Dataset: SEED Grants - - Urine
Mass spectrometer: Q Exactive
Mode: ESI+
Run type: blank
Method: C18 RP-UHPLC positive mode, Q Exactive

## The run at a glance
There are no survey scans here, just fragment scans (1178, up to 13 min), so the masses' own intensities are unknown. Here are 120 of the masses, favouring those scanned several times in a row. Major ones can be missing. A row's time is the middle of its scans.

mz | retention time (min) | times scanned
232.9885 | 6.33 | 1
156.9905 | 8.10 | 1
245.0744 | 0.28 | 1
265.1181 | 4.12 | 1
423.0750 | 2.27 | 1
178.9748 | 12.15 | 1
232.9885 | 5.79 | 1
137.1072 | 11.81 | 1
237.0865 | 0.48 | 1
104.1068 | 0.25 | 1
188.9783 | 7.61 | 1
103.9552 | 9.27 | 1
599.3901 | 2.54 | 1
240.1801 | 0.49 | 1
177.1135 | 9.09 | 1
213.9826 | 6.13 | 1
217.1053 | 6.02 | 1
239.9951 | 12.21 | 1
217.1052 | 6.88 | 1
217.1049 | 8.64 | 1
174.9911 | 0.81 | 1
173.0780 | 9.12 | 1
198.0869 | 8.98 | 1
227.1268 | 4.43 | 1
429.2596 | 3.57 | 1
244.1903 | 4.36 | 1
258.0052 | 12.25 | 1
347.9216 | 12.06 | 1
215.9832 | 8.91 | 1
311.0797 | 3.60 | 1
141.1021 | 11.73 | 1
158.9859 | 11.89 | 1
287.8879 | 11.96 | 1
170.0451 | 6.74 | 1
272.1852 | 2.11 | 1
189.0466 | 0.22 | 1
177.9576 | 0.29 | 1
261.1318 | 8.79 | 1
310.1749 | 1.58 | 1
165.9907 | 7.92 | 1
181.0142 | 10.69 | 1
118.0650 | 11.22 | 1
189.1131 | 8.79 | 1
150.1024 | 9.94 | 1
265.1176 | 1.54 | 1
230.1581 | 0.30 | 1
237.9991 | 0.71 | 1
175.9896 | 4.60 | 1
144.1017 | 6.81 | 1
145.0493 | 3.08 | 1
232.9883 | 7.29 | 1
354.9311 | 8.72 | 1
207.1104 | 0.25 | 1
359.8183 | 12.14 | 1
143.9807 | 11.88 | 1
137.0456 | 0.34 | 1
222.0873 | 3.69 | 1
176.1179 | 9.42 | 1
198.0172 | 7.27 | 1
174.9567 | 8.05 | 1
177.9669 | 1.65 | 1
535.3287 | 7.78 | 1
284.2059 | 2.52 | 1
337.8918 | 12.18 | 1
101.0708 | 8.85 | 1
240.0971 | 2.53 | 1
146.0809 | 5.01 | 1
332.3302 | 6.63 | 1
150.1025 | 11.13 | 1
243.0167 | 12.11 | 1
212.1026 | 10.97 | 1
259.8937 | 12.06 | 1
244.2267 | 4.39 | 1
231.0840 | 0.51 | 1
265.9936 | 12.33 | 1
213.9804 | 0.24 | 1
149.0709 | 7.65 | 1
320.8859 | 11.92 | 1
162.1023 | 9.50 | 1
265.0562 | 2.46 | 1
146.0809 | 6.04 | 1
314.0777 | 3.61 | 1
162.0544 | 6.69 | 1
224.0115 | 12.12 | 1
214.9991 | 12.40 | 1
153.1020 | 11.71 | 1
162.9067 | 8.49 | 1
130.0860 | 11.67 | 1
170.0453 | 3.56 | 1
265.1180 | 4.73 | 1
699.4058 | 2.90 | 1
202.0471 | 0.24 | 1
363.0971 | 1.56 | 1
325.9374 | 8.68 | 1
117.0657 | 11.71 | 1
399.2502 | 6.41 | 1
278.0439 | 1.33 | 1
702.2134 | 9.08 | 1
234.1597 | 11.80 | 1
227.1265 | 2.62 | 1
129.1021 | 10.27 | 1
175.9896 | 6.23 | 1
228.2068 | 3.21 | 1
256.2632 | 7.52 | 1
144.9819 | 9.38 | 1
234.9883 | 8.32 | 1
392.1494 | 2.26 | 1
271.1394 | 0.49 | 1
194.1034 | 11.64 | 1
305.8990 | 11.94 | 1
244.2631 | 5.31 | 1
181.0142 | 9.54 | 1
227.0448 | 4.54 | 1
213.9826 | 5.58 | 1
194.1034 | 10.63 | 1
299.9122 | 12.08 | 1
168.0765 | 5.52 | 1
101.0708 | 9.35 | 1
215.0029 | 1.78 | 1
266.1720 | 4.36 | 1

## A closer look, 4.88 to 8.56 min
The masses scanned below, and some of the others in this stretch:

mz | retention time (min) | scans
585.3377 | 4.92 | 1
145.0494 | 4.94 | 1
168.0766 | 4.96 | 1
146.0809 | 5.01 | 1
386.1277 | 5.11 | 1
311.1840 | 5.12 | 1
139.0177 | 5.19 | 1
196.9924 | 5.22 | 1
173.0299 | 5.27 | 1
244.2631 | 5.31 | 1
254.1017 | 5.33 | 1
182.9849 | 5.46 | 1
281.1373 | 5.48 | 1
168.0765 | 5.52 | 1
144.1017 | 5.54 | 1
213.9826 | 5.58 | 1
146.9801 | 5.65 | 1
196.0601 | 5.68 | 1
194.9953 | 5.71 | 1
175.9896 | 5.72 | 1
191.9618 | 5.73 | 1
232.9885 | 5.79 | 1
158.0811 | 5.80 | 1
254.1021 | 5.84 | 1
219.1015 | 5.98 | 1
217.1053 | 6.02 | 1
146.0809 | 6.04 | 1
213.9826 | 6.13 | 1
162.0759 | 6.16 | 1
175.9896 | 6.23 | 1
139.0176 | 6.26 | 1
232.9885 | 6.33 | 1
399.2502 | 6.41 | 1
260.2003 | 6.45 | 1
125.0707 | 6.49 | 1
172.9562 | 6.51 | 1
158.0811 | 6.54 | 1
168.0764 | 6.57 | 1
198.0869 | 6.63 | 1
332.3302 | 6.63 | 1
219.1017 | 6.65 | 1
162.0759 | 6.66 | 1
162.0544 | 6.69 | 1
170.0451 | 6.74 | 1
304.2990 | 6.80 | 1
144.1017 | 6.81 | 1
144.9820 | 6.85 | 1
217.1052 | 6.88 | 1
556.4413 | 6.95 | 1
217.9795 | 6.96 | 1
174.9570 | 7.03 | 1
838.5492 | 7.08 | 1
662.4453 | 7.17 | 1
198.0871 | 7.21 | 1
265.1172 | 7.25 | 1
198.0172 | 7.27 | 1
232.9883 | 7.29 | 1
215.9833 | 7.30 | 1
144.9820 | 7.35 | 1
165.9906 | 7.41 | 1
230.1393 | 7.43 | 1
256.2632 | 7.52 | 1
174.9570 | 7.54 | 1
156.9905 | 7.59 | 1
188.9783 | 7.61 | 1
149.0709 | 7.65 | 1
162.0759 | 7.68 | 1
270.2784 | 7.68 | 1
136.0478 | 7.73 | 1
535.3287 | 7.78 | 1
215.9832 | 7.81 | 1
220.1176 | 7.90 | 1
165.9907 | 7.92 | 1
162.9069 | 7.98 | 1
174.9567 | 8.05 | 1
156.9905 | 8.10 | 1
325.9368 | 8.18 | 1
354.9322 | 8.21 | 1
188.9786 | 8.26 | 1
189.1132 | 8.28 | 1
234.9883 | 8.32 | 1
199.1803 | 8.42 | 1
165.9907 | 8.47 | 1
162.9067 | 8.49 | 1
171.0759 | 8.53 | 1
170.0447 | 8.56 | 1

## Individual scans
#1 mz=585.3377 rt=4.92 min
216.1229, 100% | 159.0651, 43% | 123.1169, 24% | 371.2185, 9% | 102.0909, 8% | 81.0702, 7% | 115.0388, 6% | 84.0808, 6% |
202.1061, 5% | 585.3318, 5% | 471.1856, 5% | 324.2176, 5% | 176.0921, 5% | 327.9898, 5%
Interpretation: Best ion formula, uncertain: C29H49N2O10+.
Assigned peaks:
  81.0702 = C6H9+
  84.0808 = C5H10N+
  102.0909 = C5H12NO+
  115.0388 = C5H7O3+
  123.1169 = C9H15+
  159.0651 = C7H11O4+
  176.0921 = C7H14NO4+
  216.1229 = C10H18NO4+
  324.2176 = C18H30NO4+
  371.2185 = C18H31N2O6+
  585.3318 = precursor

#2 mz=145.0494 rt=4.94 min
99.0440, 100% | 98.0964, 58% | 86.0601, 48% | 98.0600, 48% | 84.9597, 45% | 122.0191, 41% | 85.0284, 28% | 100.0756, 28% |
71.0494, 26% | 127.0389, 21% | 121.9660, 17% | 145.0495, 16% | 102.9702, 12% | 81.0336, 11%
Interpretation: Composition C6H9O4+; not identified further. Some main peaks are unassigned, so the spectrum may be mixed.

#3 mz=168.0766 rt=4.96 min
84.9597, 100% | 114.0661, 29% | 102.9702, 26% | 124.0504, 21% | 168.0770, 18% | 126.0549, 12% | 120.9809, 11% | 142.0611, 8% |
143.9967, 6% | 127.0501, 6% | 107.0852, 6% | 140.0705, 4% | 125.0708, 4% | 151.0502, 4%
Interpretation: Best ion formula, uncertain: C7H10N3O2+.

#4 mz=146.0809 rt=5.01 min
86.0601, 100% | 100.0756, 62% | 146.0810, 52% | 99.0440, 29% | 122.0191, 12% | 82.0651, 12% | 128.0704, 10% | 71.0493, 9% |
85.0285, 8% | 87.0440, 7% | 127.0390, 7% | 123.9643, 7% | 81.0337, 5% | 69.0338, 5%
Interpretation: Ion C6H12NO3+, likely [M+H]+ of C6H11NO3; structure open.
Assigned peaks:
  69.0338 = C4H5O+ (loss of C2H7NO2)
  71.0493 = C4H7O+ (loss of C2H5NO2)
  81.0337 = C5H5O+
  82.0651 = C5H8N+ (loss of CH2O2 + H2O)
  85.0285 = C4H5O2+ (loss of C2H7NO)
  86.0601 = C4H8NO+ (loss of C2H4O2)
  87.0440 = C4H7O2+ (loss of C2H5NO)
  99.0440 = C5H7O2+ (loss of CH5NO)
  100.0756 = C5H10NO+ (loss of CH2O2)
  128.0704 = C6H10NO2+ (loss of H2O)
  146.0810 = precursor

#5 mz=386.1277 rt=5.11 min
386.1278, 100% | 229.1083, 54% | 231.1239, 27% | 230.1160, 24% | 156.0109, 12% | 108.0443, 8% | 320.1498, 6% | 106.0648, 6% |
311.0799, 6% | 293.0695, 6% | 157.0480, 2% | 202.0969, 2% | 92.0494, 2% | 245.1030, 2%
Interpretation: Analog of Sulfapyrazole (Cc1cc(NS(=O)(=O)c2ccc(N)cc2)n(-c2ccccc2)n1); mass difference +57.0215, +C2H3NO. So [M+H]+ of C18H19N5O3S. Treat the relationship as a lead only.
Assigned peaks:
  92.0494 = C6H6N+
  106.0648 = C7H8N+
  108.0443 = C6H6NO+
  156.0109 = C6H6NO2S+
  202.0969 = C11H12N3O+
  229.1083 = C12H13N4O+
  230.1160 = C12H14N4O+•
  231.1239 = C12H15N4O+
  293.0695 = C12H13N4O3S+ (loss of C6H7N)
  386.1278 = precursor

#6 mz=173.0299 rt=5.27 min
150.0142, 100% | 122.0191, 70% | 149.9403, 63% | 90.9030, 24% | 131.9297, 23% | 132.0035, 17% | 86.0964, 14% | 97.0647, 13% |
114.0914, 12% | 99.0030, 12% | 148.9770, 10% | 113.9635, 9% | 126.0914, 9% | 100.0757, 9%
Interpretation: No annotation.

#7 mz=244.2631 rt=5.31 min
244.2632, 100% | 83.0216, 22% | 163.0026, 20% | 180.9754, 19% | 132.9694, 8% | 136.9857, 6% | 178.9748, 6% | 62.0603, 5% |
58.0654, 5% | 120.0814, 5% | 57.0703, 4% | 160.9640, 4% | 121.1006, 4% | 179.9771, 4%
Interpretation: Ion C15H34NO+, likely [M+H]+ of C15H33NO; structure open.

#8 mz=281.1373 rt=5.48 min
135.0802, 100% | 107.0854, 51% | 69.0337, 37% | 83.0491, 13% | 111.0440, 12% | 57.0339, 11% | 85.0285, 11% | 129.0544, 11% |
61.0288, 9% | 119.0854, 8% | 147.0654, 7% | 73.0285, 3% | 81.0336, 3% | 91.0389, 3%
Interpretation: Composition C15H21O5+; not identified further.
Chance of each structure for C15H22O6 [M+H-H2O]+:
  Cc1ccc(C2OC(CO)C(O)C(C(O)CO)O2)cc1C (0.27)
  Cc1ccc(C2OCC(O)C(C(O)C(O)CO)O2)cc1C (0.09)
  Cc1ccc(C2OCC(O)C(C(O)C(O)CO)O2)c(C)c1 (0.07)
  other (0.57)
Assigned peaks:
  57.0339 = C3H5O+
  61.0288 = C2H5O2+
  69.0337 = C4H5O+
  83.0491 = C5H7O+
  85.0285 = C4H5O2+
  107.0854 = C8H11+
  111.0440 = C6H7O2+
  119.0854 = C9H11+
  129.0544 = C6H9O3+
  135.0802 = C9H11O+
  147.0654 = C6H11O4+

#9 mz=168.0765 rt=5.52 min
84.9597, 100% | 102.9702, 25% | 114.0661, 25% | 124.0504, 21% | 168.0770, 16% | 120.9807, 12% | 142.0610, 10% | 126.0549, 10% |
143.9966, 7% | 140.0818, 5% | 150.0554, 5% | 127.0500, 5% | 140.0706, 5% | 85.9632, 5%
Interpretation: Best ion formula, uncertain: C7H10N3O2+.

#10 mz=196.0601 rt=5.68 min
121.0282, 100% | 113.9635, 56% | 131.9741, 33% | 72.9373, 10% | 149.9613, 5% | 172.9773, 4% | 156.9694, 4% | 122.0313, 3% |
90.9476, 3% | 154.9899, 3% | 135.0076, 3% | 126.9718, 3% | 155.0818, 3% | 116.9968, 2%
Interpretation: Composition C9H10NO4+; not identified further.
Assigned peaks:
  121.0282 = C7H5O2+ (loss of C2H5NO2)

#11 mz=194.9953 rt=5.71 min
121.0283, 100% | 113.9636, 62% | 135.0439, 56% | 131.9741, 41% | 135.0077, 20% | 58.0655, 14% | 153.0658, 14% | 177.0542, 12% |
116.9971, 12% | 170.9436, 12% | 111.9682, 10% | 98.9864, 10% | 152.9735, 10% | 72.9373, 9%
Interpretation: No confident match or formula.

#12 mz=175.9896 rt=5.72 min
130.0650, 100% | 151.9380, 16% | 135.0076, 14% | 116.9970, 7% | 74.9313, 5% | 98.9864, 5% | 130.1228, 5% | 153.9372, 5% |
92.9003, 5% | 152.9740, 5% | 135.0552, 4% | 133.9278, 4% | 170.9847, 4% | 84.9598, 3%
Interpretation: Not annotated.

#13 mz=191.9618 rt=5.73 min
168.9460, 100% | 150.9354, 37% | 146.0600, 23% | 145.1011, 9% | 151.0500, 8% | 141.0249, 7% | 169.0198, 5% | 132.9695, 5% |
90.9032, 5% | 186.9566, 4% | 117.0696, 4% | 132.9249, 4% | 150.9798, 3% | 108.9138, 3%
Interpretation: Probably not a sample metabolite as such: iron adduct ion, FeC3H7N3OCl+.

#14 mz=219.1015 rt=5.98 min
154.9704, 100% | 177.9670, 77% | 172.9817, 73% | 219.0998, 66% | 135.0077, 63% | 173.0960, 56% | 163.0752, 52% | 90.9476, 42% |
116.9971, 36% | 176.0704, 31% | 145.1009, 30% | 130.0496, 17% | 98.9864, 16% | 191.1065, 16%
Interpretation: Neutral losses: CO to 191.1065, CH2O2 to 173.0960, C2H2O3 to 145.1009. Small ions: 145.1009 C11H13+.

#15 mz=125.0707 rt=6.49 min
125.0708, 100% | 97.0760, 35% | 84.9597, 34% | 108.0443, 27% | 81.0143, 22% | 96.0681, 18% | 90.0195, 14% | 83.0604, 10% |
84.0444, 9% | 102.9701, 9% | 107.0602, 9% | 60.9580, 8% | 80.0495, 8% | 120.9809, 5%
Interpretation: Ion C6H9N2O+, likely [M+H]+ of C6H8N2O; structure open.
Assigned peaks:
  80.0495 = C5H6N+ (loss of CH3NO)
  83.0604 = C4H7N2+ (loss of C2H2O)
  84.0444 = C4H6NO+ (loss of C2H3N)
  97.0760 = C5H9N2+ (loss of CO)
  107.0602 = C6H7N2+ (loss of H2O)
  108.0443 = C6H6NO+ (loss of NH3)
  125.0708 = precursor

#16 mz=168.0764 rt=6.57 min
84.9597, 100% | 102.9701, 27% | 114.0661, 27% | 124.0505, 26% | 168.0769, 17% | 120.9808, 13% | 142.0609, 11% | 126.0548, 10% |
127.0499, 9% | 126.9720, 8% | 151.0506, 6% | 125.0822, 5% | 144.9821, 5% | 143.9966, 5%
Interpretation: Best ion formula, uncertain: C7H10N3O2+.

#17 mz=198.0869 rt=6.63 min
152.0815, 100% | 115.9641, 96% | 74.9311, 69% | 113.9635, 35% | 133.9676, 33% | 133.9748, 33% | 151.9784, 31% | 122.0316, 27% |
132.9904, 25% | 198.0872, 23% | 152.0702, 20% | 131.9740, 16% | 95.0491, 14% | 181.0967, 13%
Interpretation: Best ion formula, uncertain: C8H12N3O3+. Some main peaks are unassigned, so the spectrum may be mixed.

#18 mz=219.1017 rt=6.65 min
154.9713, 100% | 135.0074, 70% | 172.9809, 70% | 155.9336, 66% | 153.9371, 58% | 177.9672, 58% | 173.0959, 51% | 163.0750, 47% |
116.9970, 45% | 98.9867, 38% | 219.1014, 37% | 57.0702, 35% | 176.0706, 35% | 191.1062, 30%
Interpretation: Neutral losses: CO to 191.1062, CH2O2 to 173.0959. Small ions: 57.0702 C4H9+.

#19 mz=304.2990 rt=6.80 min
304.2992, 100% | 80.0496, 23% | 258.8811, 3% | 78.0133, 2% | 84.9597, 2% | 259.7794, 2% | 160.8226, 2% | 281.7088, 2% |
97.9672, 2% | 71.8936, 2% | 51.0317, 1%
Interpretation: Composition C21H38N+; not identified further. A better scan would help confirm this.
Assigned peaks:
  80.0496 = C5H6N+
  304.2992 = precursor

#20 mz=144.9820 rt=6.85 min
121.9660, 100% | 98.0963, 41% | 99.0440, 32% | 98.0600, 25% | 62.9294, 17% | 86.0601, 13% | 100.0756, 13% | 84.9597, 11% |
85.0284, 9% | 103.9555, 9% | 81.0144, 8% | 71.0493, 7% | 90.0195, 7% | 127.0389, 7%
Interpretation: Likely inorganic or metal-containing ion. A better scan would help confirm this.

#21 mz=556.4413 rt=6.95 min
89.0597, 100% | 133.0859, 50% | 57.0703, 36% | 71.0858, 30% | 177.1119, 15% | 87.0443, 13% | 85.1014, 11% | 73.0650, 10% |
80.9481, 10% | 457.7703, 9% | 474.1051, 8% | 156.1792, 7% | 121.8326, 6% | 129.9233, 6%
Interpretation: Likely Octaethylene glycol monododecyl ether, CCCCCCCCCCCCOCCOCCOCCOCCOCCOCCOCCOCCO or a close isomer (C28H58O9, [M+NH4]+).
Assigned peaks:
  57.0703 = C4H9+
  71.0858 = C5H11+
  73.0650 = C4H9O+
  85.1014 = C6H13+
  87.0443 = C4H7O2+
  89.0597 = C4H9O2+
  133.0859 = C6H13O3+
  177.1119 = C8H17O4+

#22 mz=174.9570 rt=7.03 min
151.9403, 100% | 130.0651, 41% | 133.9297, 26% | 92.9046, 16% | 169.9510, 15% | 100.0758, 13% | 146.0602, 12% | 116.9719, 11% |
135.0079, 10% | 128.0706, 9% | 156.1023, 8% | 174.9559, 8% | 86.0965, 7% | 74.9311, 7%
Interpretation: Unassigned.

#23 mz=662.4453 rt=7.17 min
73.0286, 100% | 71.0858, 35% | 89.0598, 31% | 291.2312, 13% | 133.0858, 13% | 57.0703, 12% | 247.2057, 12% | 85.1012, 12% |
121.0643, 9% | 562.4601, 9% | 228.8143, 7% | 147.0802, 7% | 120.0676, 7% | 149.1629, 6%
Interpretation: Ion C34H64NO11+, likely [M+NH4]+ of C34H60O11; structure open.
Chance of each structure for C34H60O11 [M+NH4]+:
  CCCCCCCCCc1ccc(OCCOCCOCCOCCOCCOCCOCCOCCOCCOC=O)cc1 (in silico) (0.14)
  CCCCCCCCCc1ccc(OCCOCCOCCOCCOCCOCCOCCOCCOCCC(=O)O)cc1 (0.13)
  CCCCCCCCCc1ccc(OCCOCCOCCOCCOCCOCCOCCOCCOCC(=O)OC)cc1 (0.05)
  other (0.68)
Assigned peaks:
  57.0703 = C4H9+
  71.0858 = C5H11+
  73.0286 = C3H5O2+
  85.1012 = C6H13+
  89.0598 = C4H9O2+
  121.0643 = C8H9O+
  133.0858 = C6H13O3+
  147.0802 = C10H11O+
  247.2057 = C17H27O+
  291.2312 = C19H31O2+

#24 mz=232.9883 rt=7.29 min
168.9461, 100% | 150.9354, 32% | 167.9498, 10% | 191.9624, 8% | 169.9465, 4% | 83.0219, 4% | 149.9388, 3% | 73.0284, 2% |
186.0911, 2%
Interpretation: Likely inorganic or metal-containing ion.

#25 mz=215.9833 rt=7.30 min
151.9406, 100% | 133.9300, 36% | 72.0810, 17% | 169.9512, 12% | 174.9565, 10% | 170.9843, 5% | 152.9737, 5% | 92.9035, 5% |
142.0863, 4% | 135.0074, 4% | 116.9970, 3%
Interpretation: Likely inorganic or metal-containing ion.

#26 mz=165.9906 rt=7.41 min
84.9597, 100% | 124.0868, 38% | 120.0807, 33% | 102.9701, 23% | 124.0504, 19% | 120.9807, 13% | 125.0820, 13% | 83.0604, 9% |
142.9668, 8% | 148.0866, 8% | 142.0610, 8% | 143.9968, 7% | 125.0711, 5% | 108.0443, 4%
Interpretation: Not annotated.

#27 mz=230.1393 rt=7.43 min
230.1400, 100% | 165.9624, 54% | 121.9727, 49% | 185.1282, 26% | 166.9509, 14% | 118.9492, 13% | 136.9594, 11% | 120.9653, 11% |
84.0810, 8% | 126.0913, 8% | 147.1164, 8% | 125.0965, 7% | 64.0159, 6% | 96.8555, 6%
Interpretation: Neutral losses: C6H10O4 to 84.0810. Small ions: 126.0913 C7H12NO+, 125.0965 C8H13O+, 84.0810 C5H10N+. Commonly read as 84.0810 (lysine or pipecolate immonium), though other structures fit.

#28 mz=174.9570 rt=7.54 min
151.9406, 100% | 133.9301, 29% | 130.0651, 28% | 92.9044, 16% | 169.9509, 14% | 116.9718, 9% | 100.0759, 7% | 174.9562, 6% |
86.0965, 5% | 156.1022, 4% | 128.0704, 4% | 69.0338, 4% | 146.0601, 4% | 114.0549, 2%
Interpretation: Likely inorganic or metal-containing ion. A better scan would help confirm this.

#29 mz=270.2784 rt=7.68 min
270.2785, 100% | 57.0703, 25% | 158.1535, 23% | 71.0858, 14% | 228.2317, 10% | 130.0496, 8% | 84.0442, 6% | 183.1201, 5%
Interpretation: Ion C17H36NO+, likely [M+H]+ of C17H35NO; structure open.
Chance of each structure for C17H35NO [M+H]+:
  N,N-bis(2-ethylhexyl)formamide, CCCCC(CC)CN(C=O)CC(CC)CCCC (0.28)
  N,N-dioctylformamide, CCCCCCCCN(C=O)CCCCCCCC (0.06)
  N-octylnonanamide, CCCCCCCCNC(=O)CCCCCCCC (0.04)
  other (0.62)
Assigned peaks:
  57.0703 = C4H9+
  71.0858 = C5H11+
  158.1535 = C9H20NO+
  228.2317 = C14H30NO+ (loss of C3H6)
  270.2785 = precursor

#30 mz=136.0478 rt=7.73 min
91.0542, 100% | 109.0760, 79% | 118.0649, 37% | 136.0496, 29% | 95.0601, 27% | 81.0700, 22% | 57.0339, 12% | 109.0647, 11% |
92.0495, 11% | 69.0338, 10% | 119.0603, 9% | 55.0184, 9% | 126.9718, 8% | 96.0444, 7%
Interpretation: Small ions: 81.0700 C6H9+, 69.0338 C4H5O+, 57.0339 C3H5O+, 55.0184 C3H3O+.

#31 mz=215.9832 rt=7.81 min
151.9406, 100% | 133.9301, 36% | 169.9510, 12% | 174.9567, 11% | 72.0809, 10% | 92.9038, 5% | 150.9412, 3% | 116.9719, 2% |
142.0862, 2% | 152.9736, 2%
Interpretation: Likely inorganic or metal-containing ion.

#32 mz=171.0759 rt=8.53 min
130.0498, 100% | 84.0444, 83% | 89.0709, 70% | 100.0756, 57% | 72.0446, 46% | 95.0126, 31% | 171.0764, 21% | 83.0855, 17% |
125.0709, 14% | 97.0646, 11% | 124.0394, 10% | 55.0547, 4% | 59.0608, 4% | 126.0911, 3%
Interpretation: Composition C7H11N2O3+; not identified further.
Assigned peaks:
  72.0446 = C3H6NO+ (loss of C4H5NO2)
  83.0855 = C6H11+ (loss of CN2O3)
  84.0444 = C4H6NO+ (loss of C3H5NO2)
  89.0709 = C3H9N2O+ (loss of C4H2O2)
  95.0126 = C5H3O2+ (loss of C2H8N2O)
  97.0646 = C6H9O+ (loss of CH2N2O2)
  100.0756 = C5H10NO+ (loss of C2HNO2)
  124.0394 = C6H6NO2+ (loss of CH5NO)
  125.0709 = C6H9N2O+ (loss of CH2O2)
  130.0498 = C5H8NO3+ (loss of C2H3N)
  171.0764 = precursor

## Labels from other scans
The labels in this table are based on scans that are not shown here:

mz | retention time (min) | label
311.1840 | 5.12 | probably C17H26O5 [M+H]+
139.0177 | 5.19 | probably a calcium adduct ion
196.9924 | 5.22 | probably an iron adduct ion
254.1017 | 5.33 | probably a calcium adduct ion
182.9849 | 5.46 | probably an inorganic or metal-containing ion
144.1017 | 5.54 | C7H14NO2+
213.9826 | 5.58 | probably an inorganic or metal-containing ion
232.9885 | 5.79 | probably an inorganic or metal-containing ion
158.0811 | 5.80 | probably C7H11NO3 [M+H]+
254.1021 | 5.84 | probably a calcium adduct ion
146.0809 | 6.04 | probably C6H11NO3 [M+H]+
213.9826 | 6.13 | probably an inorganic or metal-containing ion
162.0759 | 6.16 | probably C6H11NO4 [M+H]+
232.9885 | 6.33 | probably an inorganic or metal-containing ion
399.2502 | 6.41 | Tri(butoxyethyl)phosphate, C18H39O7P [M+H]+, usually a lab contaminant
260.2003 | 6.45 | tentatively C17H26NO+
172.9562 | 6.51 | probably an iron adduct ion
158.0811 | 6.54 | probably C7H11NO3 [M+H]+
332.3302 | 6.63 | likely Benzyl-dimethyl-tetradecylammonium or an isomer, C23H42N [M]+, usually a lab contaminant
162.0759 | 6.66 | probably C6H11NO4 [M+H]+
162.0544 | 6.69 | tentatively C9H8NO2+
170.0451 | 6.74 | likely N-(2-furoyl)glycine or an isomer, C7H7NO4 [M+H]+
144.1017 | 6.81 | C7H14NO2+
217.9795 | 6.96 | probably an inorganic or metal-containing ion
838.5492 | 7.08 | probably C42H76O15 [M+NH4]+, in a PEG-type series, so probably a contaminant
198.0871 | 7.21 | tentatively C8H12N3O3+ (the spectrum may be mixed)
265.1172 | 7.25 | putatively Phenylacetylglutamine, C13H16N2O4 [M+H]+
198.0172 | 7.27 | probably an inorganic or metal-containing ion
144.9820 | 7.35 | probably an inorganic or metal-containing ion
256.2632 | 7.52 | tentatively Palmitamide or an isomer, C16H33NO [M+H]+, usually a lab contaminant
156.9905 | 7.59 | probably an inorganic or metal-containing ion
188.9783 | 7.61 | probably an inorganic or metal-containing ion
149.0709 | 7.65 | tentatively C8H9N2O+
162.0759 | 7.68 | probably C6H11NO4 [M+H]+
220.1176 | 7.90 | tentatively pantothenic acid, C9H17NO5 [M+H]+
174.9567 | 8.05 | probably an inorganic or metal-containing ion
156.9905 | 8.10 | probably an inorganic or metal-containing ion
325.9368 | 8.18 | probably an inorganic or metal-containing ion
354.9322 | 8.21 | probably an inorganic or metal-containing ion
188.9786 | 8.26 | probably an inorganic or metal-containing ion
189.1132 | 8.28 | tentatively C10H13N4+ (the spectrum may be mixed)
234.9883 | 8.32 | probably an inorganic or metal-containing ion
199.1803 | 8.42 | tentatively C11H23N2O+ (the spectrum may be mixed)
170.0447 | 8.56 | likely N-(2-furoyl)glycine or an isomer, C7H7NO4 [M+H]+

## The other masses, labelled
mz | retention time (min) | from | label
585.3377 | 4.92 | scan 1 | tentatively C29H49N2O10+
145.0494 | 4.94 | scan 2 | probably C6H9O4+ (the spectrum may be mixed)
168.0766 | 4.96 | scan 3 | tentatively C7H10N3O2+
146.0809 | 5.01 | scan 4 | probably C6H11NO3 [M+H]+
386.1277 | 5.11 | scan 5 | probably C18H19N5O3S [M+H]+
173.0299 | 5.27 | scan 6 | unknown
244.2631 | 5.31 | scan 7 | probably C15H33NO [M+H]+
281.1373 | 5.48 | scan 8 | C15H21O5+
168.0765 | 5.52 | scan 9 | tentatively C7H10N3O2+
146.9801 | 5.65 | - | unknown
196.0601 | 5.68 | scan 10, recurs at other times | C9H10NO4+ (perhaps background, or a peak's tail)
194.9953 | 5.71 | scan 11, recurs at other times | unknown (perhaps background, or a peak's tail)
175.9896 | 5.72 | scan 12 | unknown
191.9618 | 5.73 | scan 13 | probably an iron adduct ion
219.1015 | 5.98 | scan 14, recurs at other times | unknown (perhaps background, or a peak's tail)
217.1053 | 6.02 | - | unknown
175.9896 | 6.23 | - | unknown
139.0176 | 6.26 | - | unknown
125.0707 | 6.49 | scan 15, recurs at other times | probably C6H8N2O [M+H]+ (perhaps background, or a peak's tail)
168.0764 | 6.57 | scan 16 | tentatively C7H10N3O2+
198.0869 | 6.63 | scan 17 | tentatively C8H12N3O3+ (the spectrum may be mixed)
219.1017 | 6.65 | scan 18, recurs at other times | unknown (perhaps background, or a peak's tail)
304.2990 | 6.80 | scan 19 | probably C21H38N+
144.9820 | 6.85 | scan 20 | probably an inorganic or metal-containing ion
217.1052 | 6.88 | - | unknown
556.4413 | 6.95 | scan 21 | likely Octaethylene glycol monododecyl ether or an isomer, C28H58O9 [M+NH4]+, usually a lab contaminant
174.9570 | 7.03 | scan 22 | unknown
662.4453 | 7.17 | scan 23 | probably C34H60O11 [M+NH4]+, in a PEG-type series, so probably a contaminant
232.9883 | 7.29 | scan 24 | probably an inorganic or metal-containing ion
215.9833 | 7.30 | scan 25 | probably an inorganic or metal-containing ion
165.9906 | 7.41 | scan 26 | unknown
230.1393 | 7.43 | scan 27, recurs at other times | unknown (perhaps background, or a peak's tail)
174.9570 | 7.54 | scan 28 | probably an inorganic or metal-containing ion
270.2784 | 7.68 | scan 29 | probably C17H35NO [M+H]+
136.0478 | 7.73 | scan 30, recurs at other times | unknown (perhaps background, or a peak's tail)
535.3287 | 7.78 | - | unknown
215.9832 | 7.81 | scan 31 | probably an inorganic or metal-containing ion
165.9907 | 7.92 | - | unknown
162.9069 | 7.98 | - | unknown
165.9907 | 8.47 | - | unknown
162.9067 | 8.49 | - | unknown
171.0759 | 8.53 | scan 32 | C7H11N2O3+